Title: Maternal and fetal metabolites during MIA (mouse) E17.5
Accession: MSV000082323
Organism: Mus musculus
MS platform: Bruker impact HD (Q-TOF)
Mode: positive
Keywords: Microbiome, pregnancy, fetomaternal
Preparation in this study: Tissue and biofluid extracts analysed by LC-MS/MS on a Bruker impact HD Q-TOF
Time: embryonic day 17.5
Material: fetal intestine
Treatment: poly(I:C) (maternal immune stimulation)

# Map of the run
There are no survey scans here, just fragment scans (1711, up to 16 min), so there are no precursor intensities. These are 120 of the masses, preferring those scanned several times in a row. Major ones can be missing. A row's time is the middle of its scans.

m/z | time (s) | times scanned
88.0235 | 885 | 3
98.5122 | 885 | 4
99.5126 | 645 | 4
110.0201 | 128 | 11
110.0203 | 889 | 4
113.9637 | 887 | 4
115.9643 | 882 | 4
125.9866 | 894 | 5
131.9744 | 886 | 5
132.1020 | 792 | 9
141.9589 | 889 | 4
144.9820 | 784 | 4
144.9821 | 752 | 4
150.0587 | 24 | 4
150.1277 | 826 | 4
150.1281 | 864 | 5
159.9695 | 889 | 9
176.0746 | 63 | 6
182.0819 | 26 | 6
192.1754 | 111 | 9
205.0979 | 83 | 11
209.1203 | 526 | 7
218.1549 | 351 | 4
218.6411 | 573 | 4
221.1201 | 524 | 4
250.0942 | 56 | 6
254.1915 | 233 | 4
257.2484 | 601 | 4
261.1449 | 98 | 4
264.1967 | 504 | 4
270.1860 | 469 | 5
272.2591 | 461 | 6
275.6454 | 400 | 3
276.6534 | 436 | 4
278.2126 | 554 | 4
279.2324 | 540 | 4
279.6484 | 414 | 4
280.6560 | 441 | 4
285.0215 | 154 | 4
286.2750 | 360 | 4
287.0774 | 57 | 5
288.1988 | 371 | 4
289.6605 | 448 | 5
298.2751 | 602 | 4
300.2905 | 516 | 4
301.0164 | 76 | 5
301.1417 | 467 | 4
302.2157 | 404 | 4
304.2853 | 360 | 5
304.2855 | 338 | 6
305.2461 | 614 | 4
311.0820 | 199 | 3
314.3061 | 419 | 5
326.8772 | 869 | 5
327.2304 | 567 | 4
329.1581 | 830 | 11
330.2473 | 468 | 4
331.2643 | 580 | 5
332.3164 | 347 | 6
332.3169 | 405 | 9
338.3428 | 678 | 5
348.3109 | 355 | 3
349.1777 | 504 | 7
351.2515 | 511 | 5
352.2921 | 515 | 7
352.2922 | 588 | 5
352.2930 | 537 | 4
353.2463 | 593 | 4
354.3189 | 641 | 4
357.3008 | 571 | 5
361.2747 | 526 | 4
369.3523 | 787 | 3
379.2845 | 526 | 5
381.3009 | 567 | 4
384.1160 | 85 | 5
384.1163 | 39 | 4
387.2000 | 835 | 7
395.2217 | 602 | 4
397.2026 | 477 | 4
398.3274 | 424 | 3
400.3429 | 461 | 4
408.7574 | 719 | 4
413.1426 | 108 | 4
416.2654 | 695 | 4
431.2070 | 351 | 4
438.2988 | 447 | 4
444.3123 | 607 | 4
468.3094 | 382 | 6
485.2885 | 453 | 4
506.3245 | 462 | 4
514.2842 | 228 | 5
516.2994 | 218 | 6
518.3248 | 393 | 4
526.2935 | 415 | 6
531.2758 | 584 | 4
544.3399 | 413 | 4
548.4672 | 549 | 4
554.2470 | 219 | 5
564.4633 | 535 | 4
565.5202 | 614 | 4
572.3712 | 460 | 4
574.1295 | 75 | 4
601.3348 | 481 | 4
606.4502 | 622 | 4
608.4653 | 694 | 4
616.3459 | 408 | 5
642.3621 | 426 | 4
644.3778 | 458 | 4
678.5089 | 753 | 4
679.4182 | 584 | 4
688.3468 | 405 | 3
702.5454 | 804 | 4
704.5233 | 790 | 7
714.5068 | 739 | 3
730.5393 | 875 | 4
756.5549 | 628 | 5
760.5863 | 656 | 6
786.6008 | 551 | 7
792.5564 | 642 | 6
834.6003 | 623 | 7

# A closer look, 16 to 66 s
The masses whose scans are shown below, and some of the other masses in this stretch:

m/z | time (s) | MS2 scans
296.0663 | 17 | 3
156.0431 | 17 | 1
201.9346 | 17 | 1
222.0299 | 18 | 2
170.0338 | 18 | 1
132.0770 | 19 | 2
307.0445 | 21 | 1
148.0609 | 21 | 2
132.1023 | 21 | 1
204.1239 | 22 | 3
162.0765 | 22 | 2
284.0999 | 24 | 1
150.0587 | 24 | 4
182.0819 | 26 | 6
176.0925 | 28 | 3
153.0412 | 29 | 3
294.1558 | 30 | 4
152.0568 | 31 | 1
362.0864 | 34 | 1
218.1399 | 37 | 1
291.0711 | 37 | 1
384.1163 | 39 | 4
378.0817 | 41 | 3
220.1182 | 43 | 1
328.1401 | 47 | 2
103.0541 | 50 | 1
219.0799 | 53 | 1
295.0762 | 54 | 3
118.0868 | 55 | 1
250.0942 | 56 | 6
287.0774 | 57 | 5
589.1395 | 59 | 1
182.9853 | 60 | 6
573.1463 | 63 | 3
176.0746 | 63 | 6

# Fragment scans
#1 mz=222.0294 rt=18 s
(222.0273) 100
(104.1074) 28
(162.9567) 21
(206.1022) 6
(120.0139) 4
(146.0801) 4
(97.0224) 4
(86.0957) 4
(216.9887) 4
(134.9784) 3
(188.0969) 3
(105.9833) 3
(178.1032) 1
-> Precursor loses C3H9N to 162.9567.

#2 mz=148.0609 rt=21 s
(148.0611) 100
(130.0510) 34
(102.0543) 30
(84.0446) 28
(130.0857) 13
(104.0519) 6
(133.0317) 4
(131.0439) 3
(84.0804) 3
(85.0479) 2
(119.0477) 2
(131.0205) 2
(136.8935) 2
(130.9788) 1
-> glutamic acid, NC(CCC(=O)O)C(=O)O; C5H9NO4, [M+H]+. No standard was run. Likely class: Carboxylic acids and derivatives.
Candidates for C5H9NO4 [M+H]+, with the chance of each: glutamic acid, NC(CCC(=O)O)C(=O)O: 0.94; something else: 0.06
Assigned peaks: 84.0446 C4H6NO+ loss of CH2O2 + H2O; 102.0543 C4H8NO2+ loss of CH2O2; 130.0510 C5H8NO3+ loss of H2O; 148.0611 C5H10NO4+ precursor

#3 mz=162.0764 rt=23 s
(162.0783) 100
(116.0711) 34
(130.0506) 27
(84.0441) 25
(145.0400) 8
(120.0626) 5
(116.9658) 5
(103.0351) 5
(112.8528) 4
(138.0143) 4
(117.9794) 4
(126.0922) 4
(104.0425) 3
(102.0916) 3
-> Precursor loses CH4O to 130.0506, CH2O2 to 116.0711. Low-mass fragments fit 130.0506 C5H8NO3+, 116.0711 C5H10NO2+, 84.0441 C4H6NO+. Possible markers: 84.0441 (glutamate or glutamine fragment).

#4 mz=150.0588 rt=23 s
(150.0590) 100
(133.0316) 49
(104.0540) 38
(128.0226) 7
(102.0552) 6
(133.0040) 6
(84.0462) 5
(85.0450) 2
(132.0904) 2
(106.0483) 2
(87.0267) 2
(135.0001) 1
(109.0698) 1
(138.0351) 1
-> [M+H]+ of C5H11NO2S, probably Methionine, CSCCC(N)C(=O)O. Likely class: Carboxylic acids and derivatives.
Candidates for C5H11NO2S [M+H]+, with the chance of each: Methionine, CSCCC(N)C(=O)O: 0.89; something else: 0.11
Assigned peaks: 102.0552 C4H8NO2+ loss of CH4S; 104.0540 C4H10NS+ loss of CH2O2; 133.0316 C5H9O2S+ loss of NH3; 150.0590 C5H12NO2S+ precursor

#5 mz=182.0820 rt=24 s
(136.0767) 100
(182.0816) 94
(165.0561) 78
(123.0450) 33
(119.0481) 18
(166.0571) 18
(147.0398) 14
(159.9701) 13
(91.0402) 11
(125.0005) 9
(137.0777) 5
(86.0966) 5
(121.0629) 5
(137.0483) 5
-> Ion formula C9H12NO3+; adduct and structure open. A better scan would help confirm this.

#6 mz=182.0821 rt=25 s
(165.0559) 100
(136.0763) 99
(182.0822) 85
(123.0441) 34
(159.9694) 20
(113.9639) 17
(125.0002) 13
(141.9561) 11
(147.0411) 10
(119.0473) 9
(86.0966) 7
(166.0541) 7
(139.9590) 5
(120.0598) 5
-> Tyrosine, NC(Cc1ccc(O)cc1)C(=O)O; C9H11NO3, [M+H]+. No standard was run. Likely class: Carboxylic acids and derivatives. A better scan would help confirm this.
Candidates for C9H11NO3 [M+H]+, with the chance of each: Tyrosine, NC(Cc1ccc(O)cc1)C(=O)O: 0.90; something else: 0.10
Assigned peaks: 123.0441 C7H7O2+ loss of C2H5NO; 136.0763 C8H10NO+ tyrosine immonium; 165.0559 C9H9O3+ loss of NH3; 182.0822 C9H12NO3+ precursor

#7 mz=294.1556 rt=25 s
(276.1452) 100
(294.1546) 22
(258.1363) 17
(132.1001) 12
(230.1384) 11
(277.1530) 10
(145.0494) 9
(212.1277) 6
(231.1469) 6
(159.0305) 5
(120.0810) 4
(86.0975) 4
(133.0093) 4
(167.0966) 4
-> Ion C12H24NO7+, likely [M+H]+ of C12H23NO7; structure open.
Assigned peaks: 86.0975 C5H12N+; 120.0810 C8H10N+; 145.0494 C6H9O4+; 212.1277 C11H18NO3+; 230.1384 C11H20NO4+ loss of CH2O2 + H2O; 276.1452 C12H22NO6+ loss of H2O; 294.1546 C12H24NO7+ precursor

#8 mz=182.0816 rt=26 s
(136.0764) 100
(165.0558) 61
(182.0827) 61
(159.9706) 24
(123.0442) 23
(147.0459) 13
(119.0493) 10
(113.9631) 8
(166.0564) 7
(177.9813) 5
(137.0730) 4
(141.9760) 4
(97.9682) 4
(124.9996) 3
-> Tyrosine, NC(Cc1ccc(O)cc1)C(=O)O; C9H11NO3, [M+H]+. No standard was run. A better scan would help confirm this.
Candidates for C9H11NO3 [M+H]+, with the chance of each: Tyrosine, NC(Cc1ccc(O)cc1)C(=O)O: 0.91; something else: 0.09
Assigned peaks: 119.0493 C8H7O+ loss of CH5NO2; 123.0442 C7H7O2+ loss of C2H5NO; 136.0764 C8H10NO+ tyrosine immonium; 165.0558 C9H9O3+ loss of NH3; 182.0827 C9H12NO3+ precursor

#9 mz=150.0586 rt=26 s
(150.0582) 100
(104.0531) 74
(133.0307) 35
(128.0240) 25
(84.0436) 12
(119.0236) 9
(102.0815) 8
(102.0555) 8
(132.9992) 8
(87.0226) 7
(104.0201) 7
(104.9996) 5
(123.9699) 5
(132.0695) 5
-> [M+H]+ of C5H11NO2S, probably Methionine, CSCCC(N)C(=O)O. Likely class: Carboxylic acids and derivatives. A better scan would help confirm this.
Candidates for C5H11NO2S [M+H]+, with the chance of each: Methionine, CSCCC(N)C(=O)O: 0.84; something else: 0.16
Assigned peaks: 84.0436 C4H6NO+; 102.0555 C4H8NO2+ loss of CH4S; 104.0531 C4H10NS+ loss of CH2O2; 104.9996 C3H5O2S+ loss of C2H7N; 150.0582 C5H12NO2S+ precursor

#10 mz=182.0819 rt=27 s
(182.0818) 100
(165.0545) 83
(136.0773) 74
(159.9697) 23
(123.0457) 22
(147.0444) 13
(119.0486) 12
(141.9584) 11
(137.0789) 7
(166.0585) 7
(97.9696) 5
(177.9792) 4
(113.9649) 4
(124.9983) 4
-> Ion formula C9H12NO3+; adduct and structure open. A better scan would help confirm this.

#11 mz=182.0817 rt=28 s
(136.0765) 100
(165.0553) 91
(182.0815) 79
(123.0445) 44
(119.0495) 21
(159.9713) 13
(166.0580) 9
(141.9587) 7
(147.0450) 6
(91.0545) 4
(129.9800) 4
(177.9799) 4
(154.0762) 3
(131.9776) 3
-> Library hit: Tyrosine; C9H11NO3; [M+H]+; NC(Cc1ccc(O)cc1)C(=O)O. A positional isomer or stereoisomer could give the same spectrum. Class: Organic acids and derivatives / Carboxylic acids and derivatives.
Assigned peaks: 91.0545 C7H7+ loss of C2H5NO3; 119.0495 C8H7O+ loss of CH5NO2; 123.0445 C7H7O2+ loss of C2H5NO; 136.0765 C8H10NO+ loss of CH2O2; 147.0450 C9H7O2+ loss of H2O + NH3; 165.0553 C9H9O3+ loss of NH3; 182.0815 C9H12NO3+ precursor

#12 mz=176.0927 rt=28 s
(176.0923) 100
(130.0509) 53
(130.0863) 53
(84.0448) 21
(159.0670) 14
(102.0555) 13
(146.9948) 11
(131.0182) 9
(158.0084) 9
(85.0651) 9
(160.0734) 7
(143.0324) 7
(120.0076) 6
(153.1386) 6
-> Tentatively Poly(gamma-ethyl L-glutamate), CCOC(=O)CCC(N)C(=O)O (C7H13NO4, [M+H]+). Likely class: Carboxylic acids and derivatives.
Candidates for C7H13NO4 [M+H]+, with the chance of each: Poly(gamma-ethyl L-glutamate), CCOC(=O)CCC(N)C(=O)O: 0.59; something else: 0.41
Assigned peaks: 84.0448 C4H6NO+ loss of C3H8O3; 85.0651 C5H9O+ loss of C2H5NO3; 102.0555 C4H8NO2+ loss of C3H6O2; 130.0509 C5H8NO3+ loss of C2H6O; 130.0863 C6H12NO2+ loss of CH2O2; 176.0923 C7H14NO4+ precursor

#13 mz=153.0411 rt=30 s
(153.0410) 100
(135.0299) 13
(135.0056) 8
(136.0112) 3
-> Tentatively Oxypurinol, O=c1nc2[nH][nH]cc-2c(=O)[nH]1 or a related isomer (C5H4N4O2, [M+H]+).
Candidates for C5H4N4O2 [M+H]+, with the chance of each: Oxypurinol, O=c1nc2[nH][nH]cc-2c(=O)[nH]1: 0.41; 6-hydroxy-[1,3]oxazolo[5,4-d]pyrimidin-7-imine, N=c1c2ncoc2ncn1O: 0.03; something else: 0.56
Assigned peaks: 135.0299 C5H3N4O+ loss of H2O; 153.0410 C5H5N4O2+ precursor

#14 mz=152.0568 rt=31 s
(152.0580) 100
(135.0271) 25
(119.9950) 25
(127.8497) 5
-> Best ion formula, uncertain: C5H6N5O+.

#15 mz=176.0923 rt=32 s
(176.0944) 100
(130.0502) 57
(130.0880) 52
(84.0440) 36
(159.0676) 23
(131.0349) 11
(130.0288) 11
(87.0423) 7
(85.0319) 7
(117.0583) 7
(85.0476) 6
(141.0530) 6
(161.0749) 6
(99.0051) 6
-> Precursor loses C2H7N to 131.0349, C2H6O to 130.0502. Low-mass fragments fit 130.0502 C5H8NO3+, 84.0440 C4H6NO+. Possible markers: 84.0440 (glutamate or glutamine fragment).

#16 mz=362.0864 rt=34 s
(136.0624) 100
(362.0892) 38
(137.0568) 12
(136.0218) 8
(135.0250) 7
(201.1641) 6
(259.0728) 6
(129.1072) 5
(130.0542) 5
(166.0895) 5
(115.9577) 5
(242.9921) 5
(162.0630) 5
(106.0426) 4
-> Best ion formula, uncertain: C11H17N5O7P+. A better scan would help confirm this.
Candidates for C11H16N5O7P [M+H]+, with the chance of each: COP(=O)(O)OC1C(CO)OC(n2cnc3c(N)ncnc32)C1O: 0.07; Nc1ncnc2c1ncn2C1OC(CO)C(OCP(=O)(O)O)C1O: 0.05; COP(=O)(O)OCC1OC(n2cnc3c(N)ncnc32)C(O)C1O: 0.04; 2'-O-methyladenosine 5'-monophosphate, COC1C(O)C(COP(=O)(O)O)OC1n1cnc2c(N)ncnc21: 0.04; COC1C(O)C(OOP(O)CO)OC1n1cnc2c(N)ncnc21: 0.03; something else: 0.77
Assigned peaks: 136.0624 C5H6N5+; 137.0568 C3H9N2O4+; 242.9921 C6H4N4O5P+; 362.0892 C11H17N5O7P+ precursor

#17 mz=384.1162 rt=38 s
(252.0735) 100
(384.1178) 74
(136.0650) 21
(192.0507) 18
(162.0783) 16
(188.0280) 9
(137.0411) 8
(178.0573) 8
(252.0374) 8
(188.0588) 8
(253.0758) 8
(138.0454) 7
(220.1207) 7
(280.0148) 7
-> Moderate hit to S-N6-succinyladenosine, O=C(O)CC(Nc1ncnc2c1ncn2C1OC(CO)C(O)C1O)C(=O)O; C14H17N5O8 as [M+H]+. The formula is firmer than the structure.
Assigned peaks: 162.0783 C7H8N5+; 252.0735 C9H10N5O4+; 384.1178 C14H18N5O8+ precursor

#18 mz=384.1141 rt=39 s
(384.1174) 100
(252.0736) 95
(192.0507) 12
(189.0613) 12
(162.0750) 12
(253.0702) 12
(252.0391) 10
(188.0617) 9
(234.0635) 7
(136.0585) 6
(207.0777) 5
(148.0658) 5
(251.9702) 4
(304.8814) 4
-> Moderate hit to S-N6-succinyladenosine, O=C(O)CC(Nc1ncnc2c1ncn2C1OC(CO)C(O)C1O)C(=O)O; C14H17N5O8 as [M+H]+. The formula is firmer than the structure.
Assigned peaks: 234.0635 C9H8N5O3+; 252.0736 C9H10N5O4+; 384.1174 C14H18N5O8+ precursor

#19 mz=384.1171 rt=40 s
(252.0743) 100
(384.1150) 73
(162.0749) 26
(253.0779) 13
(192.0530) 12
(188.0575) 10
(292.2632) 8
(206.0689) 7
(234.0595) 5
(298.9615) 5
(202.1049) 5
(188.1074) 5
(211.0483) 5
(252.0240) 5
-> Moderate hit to S-N6-succinyladenosine, O=C(O)CC(Nc1ncnc2c1ncn2C1OC(CO)C(O)C1O)C(=O)O; C14H17N5O8 as [M+H]+. The formula is firmer than the structure. Compound class: Purine nucleosides.
Assigned peaks: 188.0575 C8H6N5O+; 384.1150 C14H18N5O8+ precursor

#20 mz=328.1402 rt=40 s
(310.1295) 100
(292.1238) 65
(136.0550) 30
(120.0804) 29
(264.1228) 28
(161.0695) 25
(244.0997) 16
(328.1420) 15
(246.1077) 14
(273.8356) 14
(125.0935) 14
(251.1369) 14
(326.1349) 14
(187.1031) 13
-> Ion C15H22NO7+, likely [M+H]+ of C15H21NO7; structure open.

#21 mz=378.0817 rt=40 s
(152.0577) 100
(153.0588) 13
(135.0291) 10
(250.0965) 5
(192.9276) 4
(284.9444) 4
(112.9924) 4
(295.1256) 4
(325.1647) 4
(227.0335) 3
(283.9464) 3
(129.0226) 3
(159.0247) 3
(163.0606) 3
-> Ion C11H17N5O8P+, likely [M+H]+ of C11H16N5O8P; structure open. A better scan would help confirm this.
Candidates for C11H16N5O8P [M+H]+, with the chance of each: CC1(O)C(O)C(COP(=O)(O)O)OC1n1cnc2c(=O)[nH]c(N)nc21: 0.17; COP(=O)(O)OC1C(O)C(CO)OC1n1cnc2c(=O)[nH]c(N)nc21: 0.03; COC1C(COP(=O)(O)O)OC(n2cnc3c(=O)[nH]c(N)nc32)C1O: 0.03; Nc1nc2c(ncn2C2OC(CO)C(OCP(=O)(O)O)C2O)c(=O)[nH]1: 0.03; something else: 0.74
Assigned peaks: 135.0291 C4H7O5+; 250.0965 C8H17N3O4P+

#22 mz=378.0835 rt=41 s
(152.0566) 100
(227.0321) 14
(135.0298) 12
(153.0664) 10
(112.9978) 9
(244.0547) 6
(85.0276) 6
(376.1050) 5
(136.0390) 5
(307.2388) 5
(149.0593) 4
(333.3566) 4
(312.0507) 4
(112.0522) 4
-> Ion C11H17N5O8P+, likely [M+H]+ of C11H16N5O8P; structure open. A better scan would help confirm this.
Candidates for C11H16N5O8P [M+H]+, with the chance of each: CC1(O)C(O)C(COP(=O)(O)O)OC1n1cnc2c(=O)[nH]c(N)nc21: 0.17; COP(=O)(O)OC1C(O)C(CO)OC1n1cnc2c(=O)[nH]c(N)nc21: 0.03; COC1C(COP(=O)(O)O)OC(n2cnc3c(=O)[nH]c(N)nc32)C1O: 0.03; Nc1nc2c(ncn2C2OC(CO)C(OCP(=O)(O)O)C2O)c(=O)[nH]1: 0.03; something else: 0.74
Assigned peaks: 112.9978 C3HN2O3+; 153.0664 C7H9N2O2+

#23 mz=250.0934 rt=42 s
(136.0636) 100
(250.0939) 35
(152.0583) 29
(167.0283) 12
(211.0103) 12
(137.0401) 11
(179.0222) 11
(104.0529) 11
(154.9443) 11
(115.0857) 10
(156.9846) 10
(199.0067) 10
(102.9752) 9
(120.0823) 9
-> Best ion formula, uncertain: C10H12N5O3+. This ion alone may not settle the call.
Assigned peaks: 136.0636 C7H8N2O+•; 152.0583 C7H8N2O2+•; 250.0939 C10H12N5O3+ precursor

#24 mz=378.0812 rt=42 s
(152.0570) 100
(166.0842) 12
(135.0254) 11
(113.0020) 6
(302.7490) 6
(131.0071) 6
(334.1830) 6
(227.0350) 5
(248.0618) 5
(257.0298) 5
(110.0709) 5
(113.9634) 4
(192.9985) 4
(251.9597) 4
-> Ion C11H17N5O8P+, likely [M+H]+ of C11H16N5O8P; structure open.
Candidates for C11H16N5O8P [M+H]+, with the chance of each: CC1(O)C(O)C(COP(=O)(O)O)OC1n1cnc2c(=O)[nH]c(N)nc21: 0.24; COP(=O)(O)OC1C(O)C(CO)OC1n1cnc2c(=O)[nH]c(N)nc21: 0.04; COC1C(COP(=O)(O)O)OC(n2cnc3c(=O)[nH]c(N)nc32)C1O: 0.04; Nc1nc2c(ncn2C2OC(CO)C(OCP(=O)(O)O)C2O)c(=O)[nH]1: 0.04; COC1C(O)C(COP(=O)(O)O)OC1n1cnc2c(=O)[nH]c(N)nc21: 0.03; something else: 0.61
Assigned peaks: 110.0709 C5H8N3+; 152.0570 C5H6N5O+

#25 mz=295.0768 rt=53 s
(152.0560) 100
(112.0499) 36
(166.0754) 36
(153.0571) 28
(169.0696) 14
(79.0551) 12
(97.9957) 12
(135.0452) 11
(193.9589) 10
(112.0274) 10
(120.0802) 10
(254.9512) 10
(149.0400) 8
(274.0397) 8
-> Low-mass fragments fit 112.0499 C4H6N3O+, 79.0551 C6H7+.

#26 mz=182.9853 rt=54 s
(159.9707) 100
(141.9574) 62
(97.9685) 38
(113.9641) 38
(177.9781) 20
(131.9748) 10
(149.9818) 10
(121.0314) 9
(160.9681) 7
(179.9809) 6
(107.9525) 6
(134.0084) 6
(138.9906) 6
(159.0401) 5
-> Reads as inorganic or metal-containing ion.

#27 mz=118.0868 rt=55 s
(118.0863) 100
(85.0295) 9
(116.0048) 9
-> Best ion formula, uncertain: C5H12NO2+. A better scan would help confirm this.

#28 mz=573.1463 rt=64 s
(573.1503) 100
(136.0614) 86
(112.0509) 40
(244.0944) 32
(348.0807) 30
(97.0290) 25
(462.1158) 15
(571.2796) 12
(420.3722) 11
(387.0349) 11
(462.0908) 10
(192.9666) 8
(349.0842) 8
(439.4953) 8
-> Ion C19H26N8O11P+, likely [M+H]+ of C19H25N8O11P; structure open.
Candidates for C19H25N8O11P [M+H]+, with the chance of each: Nc1ccn(C2OC(COP(=O)(O)OC3C(CO)OC(n4cnc5c(N)ncnc54)C3O)C(O)C2O)c(=O)n1: 0.18; CpA, Nc1ccn(C2OC(CO)C(OP(=O)(O)OCC3OC(n4cnc5c(N)ncnc54)C(O)C3O)C2O)c(=O)n1: 0.17; Nc1ccn(C2OC(CO)C(O)C2OP(=O)(O)OCC2OC(n3cnc4c(N)ncnc43)C(O)C2O)c(=O)n1: 0.13; Nc1ccn(C2OC(COP(=O)(O)OC3C(O)C(CO)OC3n3cnc4c(N)ncnc43)C(O)C2O)c(=O)n1: 0.12; Nc1ccn(C2OC(COP(=O)(O)OCC3OC(n4cnc5c(N)ncnc54)C(O)C3O)C(O)C2O)c(=O)n1: 0.03; something else: 0.37
Assigned peaks: 97.0290 C5H5O2+; 112.0509 C4H6N3O+; 573.1503 C19H26N8O11P+ precursor

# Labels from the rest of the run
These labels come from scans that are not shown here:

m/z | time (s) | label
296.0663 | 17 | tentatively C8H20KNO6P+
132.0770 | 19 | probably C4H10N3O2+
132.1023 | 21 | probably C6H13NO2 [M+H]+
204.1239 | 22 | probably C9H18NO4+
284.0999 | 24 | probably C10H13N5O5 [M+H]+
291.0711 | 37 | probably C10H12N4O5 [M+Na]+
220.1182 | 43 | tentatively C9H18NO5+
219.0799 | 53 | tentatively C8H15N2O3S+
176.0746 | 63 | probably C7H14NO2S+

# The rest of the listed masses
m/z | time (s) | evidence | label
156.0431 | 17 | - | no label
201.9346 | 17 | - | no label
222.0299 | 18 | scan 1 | no label
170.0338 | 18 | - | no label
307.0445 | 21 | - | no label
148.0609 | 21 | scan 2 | glutamic acid, C5H9NO4 [M+H]+
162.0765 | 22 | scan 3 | no label
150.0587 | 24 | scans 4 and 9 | likely Methionine, C5H11NO2S [M+H]+
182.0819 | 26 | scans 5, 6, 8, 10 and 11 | likely Tyrosine, C9H11NO3 [M+H]+
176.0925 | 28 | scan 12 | tentatively Poly(gamma-ethyl L-glutamate), C7H13NO4 [M+H]+
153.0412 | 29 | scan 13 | tentatively Oxypurinol or an isomer, C5H4N4O2 [M+H]+
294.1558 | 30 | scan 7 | probably C12H23NO7 [M+H]+
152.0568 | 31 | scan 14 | tentatively C5H6N5O+
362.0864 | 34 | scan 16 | tentatively C11H17N5O7P+
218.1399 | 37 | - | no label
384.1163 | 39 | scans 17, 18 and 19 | tentatively S-N6-succinyladenosine or an isomer, C14H17N5O8 [M+H]+
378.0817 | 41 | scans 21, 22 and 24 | probably C11H16N5O8P [M+H]+
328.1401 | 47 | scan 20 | probably C15H21NO7 [M+H]+
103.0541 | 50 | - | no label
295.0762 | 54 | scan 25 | no label
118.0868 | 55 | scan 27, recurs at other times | tentatively C5H12NO2+ (perhaps background, or a peak's tail)
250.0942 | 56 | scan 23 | tentatively C10H12N5O3+
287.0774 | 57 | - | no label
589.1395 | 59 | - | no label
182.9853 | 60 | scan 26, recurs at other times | probably an inorganic or metal-containing ion (perhaps background, or a peak's tail)
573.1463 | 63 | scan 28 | probably C19H25N8O11P [M+H]+